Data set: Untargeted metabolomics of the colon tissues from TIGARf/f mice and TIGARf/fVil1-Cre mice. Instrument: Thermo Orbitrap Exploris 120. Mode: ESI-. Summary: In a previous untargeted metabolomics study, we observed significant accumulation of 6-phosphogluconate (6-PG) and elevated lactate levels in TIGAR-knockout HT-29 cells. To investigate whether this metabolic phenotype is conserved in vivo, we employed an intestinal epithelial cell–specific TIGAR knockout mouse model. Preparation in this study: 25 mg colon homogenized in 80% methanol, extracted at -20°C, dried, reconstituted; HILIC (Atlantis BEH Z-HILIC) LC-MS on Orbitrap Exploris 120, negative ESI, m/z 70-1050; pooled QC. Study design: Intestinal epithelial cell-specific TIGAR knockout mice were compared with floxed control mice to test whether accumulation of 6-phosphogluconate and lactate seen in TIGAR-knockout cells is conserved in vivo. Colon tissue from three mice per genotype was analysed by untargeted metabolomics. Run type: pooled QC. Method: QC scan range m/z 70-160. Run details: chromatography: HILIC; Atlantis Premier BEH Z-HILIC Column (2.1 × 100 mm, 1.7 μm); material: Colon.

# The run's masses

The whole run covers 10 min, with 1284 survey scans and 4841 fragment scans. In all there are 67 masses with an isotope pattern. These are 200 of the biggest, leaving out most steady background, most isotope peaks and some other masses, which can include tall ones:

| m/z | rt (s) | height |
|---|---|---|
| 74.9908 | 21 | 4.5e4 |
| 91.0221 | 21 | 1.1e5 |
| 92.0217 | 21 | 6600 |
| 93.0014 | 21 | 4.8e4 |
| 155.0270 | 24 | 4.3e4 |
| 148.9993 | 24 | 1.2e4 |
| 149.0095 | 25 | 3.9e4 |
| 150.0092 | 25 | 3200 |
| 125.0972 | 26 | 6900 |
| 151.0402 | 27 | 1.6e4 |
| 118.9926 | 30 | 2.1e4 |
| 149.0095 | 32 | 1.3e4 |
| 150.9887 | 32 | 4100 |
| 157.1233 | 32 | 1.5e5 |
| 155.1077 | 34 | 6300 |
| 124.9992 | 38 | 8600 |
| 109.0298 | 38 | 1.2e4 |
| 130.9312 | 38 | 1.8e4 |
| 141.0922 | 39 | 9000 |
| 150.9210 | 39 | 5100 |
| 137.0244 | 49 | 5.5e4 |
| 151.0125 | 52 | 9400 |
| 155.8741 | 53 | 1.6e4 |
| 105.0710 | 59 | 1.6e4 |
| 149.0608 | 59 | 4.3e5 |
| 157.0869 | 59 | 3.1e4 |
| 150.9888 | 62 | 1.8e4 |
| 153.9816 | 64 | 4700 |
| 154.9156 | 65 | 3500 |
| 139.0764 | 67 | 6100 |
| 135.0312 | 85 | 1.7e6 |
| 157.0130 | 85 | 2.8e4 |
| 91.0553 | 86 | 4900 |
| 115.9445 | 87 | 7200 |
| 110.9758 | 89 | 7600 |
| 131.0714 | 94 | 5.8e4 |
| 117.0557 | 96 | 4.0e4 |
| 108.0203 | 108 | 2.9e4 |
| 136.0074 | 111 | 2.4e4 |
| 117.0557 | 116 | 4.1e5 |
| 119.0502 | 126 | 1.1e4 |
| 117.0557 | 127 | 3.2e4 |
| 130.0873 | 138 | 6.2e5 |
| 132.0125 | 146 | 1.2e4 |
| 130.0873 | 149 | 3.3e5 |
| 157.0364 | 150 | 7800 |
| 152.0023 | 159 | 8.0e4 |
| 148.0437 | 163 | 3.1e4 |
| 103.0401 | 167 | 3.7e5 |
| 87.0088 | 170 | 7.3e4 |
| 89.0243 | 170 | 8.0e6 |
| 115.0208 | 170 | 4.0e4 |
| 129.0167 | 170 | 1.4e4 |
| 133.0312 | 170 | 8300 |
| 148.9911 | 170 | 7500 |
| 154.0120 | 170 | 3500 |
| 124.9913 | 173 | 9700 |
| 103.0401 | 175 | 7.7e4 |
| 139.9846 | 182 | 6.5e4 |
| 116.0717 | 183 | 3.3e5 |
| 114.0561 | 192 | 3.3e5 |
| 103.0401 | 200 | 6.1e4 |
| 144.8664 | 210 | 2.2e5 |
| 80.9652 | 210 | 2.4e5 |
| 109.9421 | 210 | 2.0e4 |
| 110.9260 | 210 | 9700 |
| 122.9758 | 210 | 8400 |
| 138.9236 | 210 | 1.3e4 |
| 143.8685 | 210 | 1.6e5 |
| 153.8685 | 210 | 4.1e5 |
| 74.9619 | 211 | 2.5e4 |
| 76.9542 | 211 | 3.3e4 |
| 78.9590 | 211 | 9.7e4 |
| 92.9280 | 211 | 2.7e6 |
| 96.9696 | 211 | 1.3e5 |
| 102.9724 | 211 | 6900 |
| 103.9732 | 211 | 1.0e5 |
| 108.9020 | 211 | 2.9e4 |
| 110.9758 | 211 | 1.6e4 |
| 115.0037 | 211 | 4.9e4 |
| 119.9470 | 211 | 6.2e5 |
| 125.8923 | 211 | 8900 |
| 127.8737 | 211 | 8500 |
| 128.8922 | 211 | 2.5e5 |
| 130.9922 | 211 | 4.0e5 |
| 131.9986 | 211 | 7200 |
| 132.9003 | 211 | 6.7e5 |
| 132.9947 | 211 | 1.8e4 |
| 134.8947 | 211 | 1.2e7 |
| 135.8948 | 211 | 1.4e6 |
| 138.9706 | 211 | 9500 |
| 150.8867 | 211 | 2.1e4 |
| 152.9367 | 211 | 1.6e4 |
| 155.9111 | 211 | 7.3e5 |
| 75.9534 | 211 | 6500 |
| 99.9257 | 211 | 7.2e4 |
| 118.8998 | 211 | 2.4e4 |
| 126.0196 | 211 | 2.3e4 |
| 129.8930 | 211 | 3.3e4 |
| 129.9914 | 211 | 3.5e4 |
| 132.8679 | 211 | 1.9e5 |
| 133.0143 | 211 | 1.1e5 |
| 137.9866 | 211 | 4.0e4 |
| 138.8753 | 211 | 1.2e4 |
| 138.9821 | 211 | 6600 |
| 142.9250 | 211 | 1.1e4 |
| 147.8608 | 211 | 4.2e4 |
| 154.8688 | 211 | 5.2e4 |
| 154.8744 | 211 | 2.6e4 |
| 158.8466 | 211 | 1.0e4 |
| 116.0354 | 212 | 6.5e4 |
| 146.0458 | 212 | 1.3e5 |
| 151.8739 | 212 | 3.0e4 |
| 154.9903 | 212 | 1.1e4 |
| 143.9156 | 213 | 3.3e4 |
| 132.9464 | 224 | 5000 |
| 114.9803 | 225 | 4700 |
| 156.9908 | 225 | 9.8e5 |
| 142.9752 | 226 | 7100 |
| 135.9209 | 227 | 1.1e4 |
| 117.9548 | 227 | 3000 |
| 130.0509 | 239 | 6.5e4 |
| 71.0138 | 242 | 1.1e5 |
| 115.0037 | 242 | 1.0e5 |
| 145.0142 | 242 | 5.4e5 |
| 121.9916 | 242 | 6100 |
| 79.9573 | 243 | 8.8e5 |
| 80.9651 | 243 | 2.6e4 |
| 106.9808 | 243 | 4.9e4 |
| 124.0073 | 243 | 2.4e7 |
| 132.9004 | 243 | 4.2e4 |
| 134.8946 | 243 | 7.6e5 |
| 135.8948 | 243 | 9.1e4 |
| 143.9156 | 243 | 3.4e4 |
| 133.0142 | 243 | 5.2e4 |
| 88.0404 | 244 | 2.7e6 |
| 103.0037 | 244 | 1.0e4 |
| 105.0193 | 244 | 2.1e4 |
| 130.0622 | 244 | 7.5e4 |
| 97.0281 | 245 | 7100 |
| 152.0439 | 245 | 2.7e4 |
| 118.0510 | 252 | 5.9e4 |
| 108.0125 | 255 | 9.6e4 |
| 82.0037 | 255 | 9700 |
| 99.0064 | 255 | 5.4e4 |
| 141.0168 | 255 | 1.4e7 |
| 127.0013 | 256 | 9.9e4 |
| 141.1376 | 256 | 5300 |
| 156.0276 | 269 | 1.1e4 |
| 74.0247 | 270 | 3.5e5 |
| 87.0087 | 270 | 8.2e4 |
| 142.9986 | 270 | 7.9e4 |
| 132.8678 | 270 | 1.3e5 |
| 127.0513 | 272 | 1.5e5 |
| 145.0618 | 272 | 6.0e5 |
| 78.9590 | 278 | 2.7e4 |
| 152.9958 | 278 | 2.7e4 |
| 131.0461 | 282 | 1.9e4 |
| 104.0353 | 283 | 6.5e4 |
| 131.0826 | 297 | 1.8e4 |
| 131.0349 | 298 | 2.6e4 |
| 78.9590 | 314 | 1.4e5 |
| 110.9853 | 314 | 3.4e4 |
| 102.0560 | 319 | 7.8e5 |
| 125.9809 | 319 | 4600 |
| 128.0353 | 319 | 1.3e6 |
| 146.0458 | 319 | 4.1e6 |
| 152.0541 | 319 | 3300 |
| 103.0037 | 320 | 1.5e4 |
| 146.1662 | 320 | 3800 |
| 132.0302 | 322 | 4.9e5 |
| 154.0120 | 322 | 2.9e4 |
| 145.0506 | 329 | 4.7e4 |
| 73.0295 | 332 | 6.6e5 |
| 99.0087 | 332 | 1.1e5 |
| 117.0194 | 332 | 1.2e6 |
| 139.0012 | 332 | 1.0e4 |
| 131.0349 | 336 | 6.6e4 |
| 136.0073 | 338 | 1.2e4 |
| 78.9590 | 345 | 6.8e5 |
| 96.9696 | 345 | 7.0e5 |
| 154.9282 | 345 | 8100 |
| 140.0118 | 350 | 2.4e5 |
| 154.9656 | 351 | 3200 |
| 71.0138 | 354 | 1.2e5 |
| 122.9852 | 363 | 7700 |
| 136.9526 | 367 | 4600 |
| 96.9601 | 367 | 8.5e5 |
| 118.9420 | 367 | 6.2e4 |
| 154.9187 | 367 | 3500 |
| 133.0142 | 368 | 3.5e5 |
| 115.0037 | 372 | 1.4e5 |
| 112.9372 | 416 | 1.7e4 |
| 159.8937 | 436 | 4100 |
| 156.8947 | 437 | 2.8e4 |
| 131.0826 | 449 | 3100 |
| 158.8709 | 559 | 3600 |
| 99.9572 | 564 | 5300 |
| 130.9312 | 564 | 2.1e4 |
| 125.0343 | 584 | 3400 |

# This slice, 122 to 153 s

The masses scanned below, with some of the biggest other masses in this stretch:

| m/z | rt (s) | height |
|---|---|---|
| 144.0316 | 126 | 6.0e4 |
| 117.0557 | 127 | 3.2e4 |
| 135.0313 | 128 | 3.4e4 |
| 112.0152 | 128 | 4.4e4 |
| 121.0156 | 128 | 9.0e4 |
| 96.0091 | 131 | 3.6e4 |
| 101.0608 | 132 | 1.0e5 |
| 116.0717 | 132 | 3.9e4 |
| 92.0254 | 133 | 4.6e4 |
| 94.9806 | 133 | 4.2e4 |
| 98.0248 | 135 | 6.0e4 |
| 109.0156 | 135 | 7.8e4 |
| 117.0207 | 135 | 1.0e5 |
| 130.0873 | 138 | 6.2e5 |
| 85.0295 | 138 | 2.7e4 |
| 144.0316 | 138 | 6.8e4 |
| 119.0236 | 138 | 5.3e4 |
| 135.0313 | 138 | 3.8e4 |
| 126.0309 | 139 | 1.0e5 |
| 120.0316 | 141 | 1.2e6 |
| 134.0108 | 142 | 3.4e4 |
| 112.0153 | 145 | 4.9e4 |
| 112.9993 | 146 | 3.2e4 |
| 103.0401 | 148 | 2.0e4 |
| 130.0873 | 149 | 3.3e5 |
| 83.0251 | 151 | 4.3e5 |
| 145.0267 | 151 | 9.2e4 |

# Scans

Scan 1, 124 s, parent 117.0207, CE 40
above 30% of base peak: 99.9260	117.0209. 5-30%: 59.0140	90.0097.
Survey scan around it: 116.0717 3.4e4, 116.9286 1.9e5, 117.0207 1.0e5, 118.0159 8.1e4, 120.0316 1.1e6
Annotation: Likely inorganic or metal-containing ion. This scan alone may not settle the call. (p = 0.78) The spectrum may be mixed.

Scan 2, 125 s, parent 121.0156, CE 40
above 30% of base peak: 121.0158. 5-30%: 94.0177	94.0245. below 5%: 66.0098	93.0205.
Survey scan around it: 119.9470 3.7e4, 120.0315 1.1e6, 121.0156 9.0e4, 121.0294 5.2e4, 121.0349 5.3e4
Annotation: Tentative composition C4HN4O-. The spectrum may be mixed.

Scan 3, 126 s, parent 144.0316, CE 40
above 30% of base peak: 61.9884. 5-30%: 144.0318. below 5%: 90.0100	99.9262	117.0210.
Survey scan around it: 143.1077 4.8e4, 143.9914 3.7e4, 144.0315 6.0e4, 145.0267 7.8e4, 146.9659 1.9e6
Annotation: Tentative composition C6H2N5-. Much of the strong signal is not assigned to this ion. The spectrum may be mixed.

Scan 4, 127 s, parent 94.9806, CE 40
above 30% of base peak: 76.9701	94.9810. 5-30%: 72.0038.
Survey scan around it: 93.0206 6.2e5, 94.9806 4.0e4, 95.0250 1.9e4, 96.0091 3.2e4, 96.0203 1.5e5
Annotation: Likely inorganic or metal-containing ion. This scan alone may not settle the call. (p = 0.78)

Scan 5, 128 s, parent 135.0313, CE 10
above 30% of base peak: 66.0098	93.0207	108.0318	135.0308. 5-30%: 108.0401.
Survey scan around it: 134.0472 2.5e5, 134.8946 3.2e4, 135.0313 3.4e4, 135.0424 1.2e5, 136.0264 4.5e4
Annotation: Composition C5H3N4O-; not identified further. (p = 1.00) The spectrum may be mixed.

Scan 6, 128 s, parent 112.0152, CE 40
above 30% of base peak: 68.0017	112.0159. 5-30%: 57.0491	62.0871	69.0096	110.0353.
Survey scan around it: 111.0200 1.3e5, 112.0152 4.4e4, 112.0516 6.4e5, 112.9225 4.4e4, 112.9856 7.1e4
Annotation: Ion C3H2N3O2-, likely [M-H]- of C3H3N3O2; structure open. (p = 0.82) The spectrum may be mixed.
Fragment ions:
m/z 112.0159 C3H2N3O2- precursor
m/z 69.0096 C2HN2O- loss of HNCO
m/z 68.0017 C2N2O-•

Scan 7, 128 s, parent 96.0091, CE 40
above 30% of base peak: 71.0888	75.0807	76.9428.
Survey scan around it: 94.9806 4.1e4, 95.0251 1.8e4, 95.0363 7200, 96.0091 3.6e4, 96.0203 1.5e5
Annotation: Tentative composition C4H2NO2-. The spectrum may be mixed.

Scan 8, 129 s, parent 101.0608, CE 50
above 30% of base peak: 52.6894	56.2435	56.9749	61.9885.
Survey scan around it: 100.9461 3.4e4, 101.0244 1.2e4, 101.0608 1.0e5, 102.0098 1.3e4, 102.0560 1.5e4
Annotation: Composition C5H9O2-; not identified further. This scan alone may not settle the call. Much of the strong signal is not assigned to this ion.

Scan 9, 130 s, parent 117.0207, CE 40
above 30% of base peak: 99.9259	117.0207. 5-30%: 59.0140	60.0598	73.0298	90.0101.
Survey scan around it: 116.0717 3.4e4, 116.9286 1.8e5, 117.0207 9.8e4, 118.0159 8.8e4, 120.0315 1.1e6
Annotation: Likely inorganic or metal-containing ion. (p = 0.80) The spectrum may be mixed.

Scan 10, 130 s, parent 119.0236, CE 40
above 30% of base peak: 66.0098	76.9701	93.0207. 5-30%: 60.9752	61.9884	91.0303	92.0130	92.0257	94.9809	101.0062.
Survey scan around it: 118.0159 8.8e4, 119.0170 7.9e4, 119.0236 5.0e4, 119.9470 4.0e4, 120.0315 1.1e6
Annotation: Small ions: 91.0303 C5H3N2-. Formula: undetermined. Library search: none. The spectrum may be mixed.

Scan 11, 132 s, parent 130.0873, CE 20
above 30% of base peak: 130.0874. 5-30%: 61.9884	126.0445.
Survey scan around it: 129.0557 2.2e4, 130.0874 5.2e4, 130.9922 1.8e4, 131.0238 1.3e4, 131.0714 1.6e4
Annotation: Composition C6H12NO2-; not identified further. This scan alone may not settle the call.

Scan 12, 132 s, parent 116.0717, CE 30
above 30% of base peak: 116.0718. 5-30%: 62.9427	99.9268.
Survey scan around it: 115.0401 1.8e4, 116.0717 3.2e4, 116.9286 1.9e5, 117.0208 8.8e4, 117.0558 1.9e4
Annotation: Tentative composition C5H10NO2-. This scan alone may not settle the call. The spectrum may be mixed.

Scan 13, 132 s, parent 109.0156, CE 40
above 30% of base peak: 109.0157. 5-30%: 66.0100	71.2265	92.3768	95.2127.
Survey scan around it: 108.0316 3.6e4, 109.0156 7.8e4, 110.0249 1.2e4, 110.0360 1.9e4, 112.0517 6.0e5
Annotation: Tentative composition C3HN4O-. This scan alone may not settle the call.

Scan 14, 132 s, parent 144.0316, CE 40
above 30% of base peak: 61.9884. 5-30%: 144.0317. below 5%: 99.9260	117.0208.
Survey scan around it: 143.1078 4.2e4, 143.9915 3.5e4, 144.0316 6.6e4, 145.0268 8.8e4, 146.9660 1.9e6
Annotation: Tentative composition C6H2N5-. Much of the strong signal is not assigned to this ion. The spectrum may be mixed.

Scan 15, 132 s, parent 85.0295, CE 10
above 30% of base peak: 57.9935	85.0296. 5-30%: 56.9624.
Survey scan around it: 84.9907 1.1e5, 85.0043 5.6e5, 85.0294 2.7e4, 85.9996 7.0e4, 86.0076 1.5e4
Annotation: Tentative composition C4H5O2-. Another ion of the same compound would help confirm this. The spectrum may be mixed.

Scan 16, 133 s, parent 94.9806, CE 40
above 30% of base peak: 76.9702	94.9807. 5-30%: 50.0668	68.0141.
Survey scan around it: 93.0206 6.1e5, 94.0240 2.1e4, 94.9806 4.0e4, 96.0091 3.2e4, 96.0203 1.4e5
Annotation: Likely inorganic or metal-containing ion. This scan alone may not settle the call. (p = 0.78)

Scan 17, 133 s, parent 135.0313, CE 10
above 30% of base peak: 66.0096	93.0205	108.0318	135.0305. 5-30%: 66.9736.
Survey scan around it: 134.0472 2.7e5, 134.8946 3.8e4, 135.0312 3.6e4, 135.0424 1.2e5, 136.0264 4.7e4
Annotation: Composition C5H3N4O-; not identified further. (p = 1.00) The spectrum may be mixed.

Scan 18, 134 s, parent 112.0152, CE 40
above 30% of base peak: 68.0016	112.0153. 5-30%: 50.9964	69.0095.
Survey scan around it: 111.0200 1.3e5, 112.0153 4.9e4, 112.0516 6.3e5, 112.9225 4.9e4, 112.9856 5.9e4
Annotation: Ion C3H2N3O2-, likely [M-H]- of C3H3N3O2; structure open. (p = 0.88) The spectrum may be mixed.
Candidates for C3H3N3O2 [M-H]-, with the chance of each:
0.26 Nitroimidazole, O=[N+]([O-])c1ncc[nH]1
0.03 3-imino-2-nitrosoprop-2-enamide, N=C=C(N=O)C(N)=O
0.03 2H-1,2,4-triazine-3,5-dione, O=c1cn[nH]c(=O)[nH]1
0.68 something else
Fragment ions:
m/z 112.0153 C3H2N3O2- precursor
m/z 69.0095 C2HN2O- loss of HNCO
m/z 68.0016 C2N2O-•

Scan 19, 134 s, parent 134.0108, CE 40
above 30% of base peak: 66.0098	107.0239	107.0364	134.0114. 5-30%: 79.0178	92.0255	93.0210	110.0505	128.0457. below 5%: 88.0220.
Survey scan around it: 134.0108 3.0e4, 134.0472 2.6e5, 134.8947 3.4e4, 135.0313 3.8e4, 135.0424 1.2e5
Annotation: Formula: undetermined. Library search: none. The spectrum may be mixed.

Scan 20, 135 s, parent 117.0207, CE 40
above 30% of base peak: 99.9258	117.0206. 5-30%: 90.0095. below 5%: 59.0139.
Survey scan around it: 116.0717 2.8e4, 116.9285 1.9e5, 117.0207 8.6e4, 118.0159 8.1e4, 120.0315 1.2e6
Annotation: Likely inorganic or metal-containing ion. This scan alone may not settle the call. (p = 0.78) The spectrum may be mixed.

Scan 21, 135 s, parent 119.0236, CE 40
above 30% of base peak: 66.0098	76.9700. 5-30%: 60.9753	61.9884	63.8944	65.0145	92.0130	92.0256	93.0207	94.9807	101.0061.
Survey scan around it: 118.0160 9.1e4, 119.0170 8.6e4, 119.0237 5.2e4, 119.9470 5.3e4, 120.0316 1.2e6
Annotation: Formula: undetermined. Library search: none. The spectrum may be mixed.

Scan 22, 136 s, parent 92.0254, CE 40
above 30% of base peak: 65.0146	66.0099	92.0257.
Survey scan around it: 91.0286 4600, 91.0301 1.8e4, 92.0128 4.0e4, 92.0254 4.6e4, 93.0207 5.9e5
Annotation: Ion C4H2N3-, likely [M-H]- of C4H3N3; structure open. (p = 0.99) The spectrum may be mixed.
Fragment ions:
m/z 92.0257 C4H2N3- precursor
m/z 65.0146 C3HN2- loss of HCN

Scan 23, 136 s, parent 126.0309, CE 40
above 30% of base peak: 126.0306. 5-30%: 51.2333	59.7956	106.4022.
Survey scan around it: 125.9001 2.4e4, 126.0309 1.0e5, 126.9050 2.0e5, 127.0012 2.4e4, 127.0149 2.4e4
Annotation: Composition C4H4N3O2-; not identified further. This scan alone may not settle the call.

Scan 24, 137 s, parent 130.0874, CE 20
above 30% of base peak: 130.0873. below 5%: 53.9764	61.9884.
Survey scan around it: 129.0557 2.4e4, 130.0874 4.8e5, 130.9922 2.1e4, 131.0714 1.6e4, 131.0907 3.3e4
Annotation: Composition C6H12NO2-; not identified further. This scan alone may not settle the call.

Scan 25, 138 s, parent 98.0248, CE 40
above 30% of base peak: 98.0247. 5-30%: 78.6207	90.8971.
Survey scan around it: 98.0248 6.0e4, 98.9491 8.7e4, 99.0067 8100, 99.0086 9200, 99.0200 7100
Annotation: Tentative composition C4H4NO2-. Another ion of the same compound would help confirm this.

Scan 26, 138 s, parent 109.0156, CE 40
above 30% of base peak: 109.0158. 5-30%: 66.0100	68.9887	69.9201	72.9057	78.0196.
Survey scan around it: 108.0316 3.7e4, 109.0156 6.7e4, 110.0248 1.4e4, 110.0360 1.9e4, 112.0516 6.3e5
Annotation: Ion C3HN4O-, likely [M-H]- of C3H2N4O; structure open.

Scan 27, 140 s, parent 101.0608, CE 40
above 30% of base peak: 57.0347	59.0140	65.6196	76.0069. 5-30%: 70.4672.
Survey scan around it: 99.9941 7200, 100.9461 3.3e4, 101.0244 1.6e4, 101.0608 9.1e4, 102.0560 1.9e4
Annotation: Ion C5H9O2-, likely [M-H]- of C5H10O2; structure open. Much of the strong signal is not assigned to this ion.

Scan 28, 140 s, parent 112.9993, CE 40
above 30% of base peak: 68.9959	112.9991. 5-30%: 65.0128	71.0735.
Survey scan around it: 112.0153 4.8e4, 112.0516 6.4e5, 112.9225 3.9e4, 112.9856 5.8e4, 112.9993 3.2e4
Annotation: Ion C3HN2O3-, likely [M-H]- of C3H2N2O3; structure open. The spectrum may be mixed.

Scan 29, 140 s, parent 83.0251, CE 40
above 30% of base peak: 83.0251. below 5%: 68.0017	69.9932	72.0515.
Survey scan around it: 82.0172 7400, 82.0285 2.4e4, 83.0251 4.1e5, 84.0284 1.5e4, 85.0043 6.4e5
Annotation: Ion C3H3N2O-, likely [M-H]- of C3H4N2O; structure open. (p = 0.90).
Fragment ions:
m/z 83.0251 C3H3N2O- precursor
m/z 68.0017 C2N2O-•

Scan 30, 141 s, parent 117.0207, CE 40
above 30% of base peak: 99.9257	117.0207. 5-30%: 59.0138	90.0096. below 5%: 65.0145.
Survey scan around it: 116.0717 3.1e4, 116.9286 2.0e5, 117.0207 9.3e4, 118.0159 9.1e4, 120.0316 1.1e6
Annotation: Likely inorganic or metal-containing ion. This scan alone may not settle the call. (p = 0.78) The spectrum may be mixed.

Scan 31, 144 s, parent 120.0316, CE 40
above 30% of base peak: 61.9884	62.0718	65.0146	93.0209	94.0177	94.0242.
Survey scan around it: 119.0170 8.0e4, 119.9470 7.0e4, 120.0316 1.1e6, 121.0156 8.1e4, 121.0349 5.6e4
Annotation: Tentative composition C4H2N5-. Much of the strong signal is not assigned to this ion.

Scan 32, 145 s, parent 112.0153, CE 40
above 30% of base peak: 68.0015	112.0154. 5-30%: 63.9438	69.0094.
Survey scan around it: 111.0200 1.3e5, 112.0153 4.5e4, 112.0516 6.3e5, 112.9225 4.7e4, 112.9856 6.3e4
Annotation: Ion C3H2N3O2-, likely [M-H]- of C3H3N3O2; structure open. (p = 0.98).
Fragment ions:
m/z 112.0154 C3H2N3O2- precursor
m/z 69.0094 C2HN2O- loss of HNCO
m/z 68.0015 C2N2O-•

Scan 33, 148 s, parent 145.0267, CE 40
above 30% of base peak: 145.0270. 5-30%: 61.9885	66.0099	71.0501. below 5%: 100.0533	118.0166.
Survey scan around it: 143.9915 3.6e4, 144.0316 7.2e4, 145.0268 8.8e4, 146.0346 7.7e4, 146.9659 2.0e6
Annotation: Composition C5HN6-; not identified further.

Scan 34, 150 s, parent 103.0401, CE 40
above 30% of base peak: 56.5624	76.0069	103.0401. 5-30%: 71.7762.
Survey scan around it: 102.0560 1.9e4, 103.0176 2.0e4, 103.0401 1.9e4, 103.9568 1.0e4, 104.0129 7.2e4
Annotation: Composition C4H7O3-; not identified further. This scan alone may not settle the call. Much of the strong signal is not assigned to this ion. The spectrum may be mixed.

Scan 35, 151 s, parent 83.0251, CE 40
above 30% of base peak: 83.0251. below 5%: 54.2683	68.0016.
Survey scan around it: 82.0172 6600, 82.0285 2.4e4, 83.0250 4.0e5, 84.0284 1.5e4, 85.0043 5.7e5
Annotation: Ion C3H3N2O-, likely [M-H]- of C3H4N2O; structure open. This scan alone may not settle the call. (p = 0.84).
Fragment ions:
m/z 83.0251 C3H3N2O- precursor
m/z 68.0016 C2N2O-•

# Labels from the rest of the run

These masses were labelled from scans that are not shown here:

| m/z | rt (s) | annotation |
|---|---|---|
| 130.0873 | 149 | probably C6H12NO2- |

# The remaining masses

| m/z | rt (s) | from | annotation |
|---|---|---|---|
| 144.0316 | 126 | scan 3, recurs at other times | tentatively C6H2N5- (the spectrum may be mixed) (perhaps background, or a peak's tail) |
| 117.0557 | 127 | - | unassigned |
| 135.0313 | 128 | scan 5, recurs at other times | C5H3N4O- (the spectrum may be mixed) (perhaps background, or a peak's tail) |
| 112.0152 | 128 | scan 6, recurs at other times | probably C3H3N3O2 [M-H]- (the spectrum may be mixed) (perhaps background, or a peak's tail) |
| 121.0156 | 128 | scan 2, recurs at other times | tentatively C4HN4O- (the spectrum may be mixed) (perhaps background, or a peak's tail) |
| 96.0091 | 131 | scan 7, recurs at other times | tentatively C4H2NO2- (the spectrum may be mixed) (perhaps background, or a peak's tail) |
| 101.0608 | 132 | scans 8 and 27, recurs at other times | probably C5H10O2 [M-H]- (the spectrum may be mixed) (perhaps background, or a peak's tail) |
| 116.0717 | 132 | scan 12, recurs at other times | tentatively C5H10NO2- (the spectrum may be mixed) (perhaps background, or a peak's tail) |
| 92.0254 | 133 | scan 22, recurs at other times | probably C4H3N3 [M-H]- (the spectrum may be mixed) (perhaps background, or a peak's tail) |
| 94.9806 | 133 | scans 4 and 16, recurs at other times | probably an inorganic or metal-containing ion (perhaps background, or a peak's tail) |
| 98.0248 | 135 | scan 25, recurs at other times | tentatively C4H4NO2- (perhaps background, or a peak's tail) |
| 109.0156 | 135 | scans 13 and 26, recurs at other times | probably C3H2N4O [M-H]- (perhaps background, or a peak's tail) |
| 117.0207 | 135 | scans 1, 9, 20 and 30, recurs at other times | probably an inorganic or metal-containing ion (perhaps background, or a peak's tail) |
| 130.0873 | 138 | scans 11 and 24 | probably C6H12NO2- |
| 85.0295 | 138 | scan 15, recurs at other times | tentatively C4H5O2- (the spectrum may be mixed) (perhaps background, or a peak's tail) |
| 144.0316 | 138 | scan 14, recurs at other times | tentatively C6H2N5- (the spectrum may be mixed) (perhaps background, or a peak's tail) |
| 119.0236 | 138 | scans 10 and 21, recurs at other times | unassigned (perhaps background, or a peak's tail) |
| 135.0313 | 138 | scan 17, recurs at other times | C5H3N4O- (the spectrum may be mixed) (perhaps background, or a peak's tail) |
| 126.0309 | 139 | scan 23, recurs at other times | probably C4H4N3O2- (perhaps background, or a peak's tail) |
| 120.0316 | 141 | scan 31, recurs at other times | tentatively C4H2N5- (the spectrum may be mixed) (perhaps background, or a peak's tail) |
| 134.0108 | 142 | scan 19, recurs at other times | unassigned (perhaps background, or a peak's tail) |
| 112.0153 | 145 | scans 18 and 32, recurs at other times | probably C3H3N3O2 [M-H]- (the spectrum may be mixed) (perhaps background, or a peak's tail) |
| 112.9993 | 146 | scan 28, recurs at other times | probably C3H2N2O3 [M-H]- (the spectrum may be mixed) (perhaps background, or a peak's tail) |
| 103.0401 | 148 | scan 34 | probably C4H7O3- (the spectrum may be mixed) |
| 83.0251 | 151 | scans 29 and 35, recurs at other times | probably C3H4N2O [M-H]- (perhaps background, or a peak's tail) |
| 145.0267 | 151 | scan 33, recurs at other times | probably C5HN6- (perhaps background, or a peak's tail) |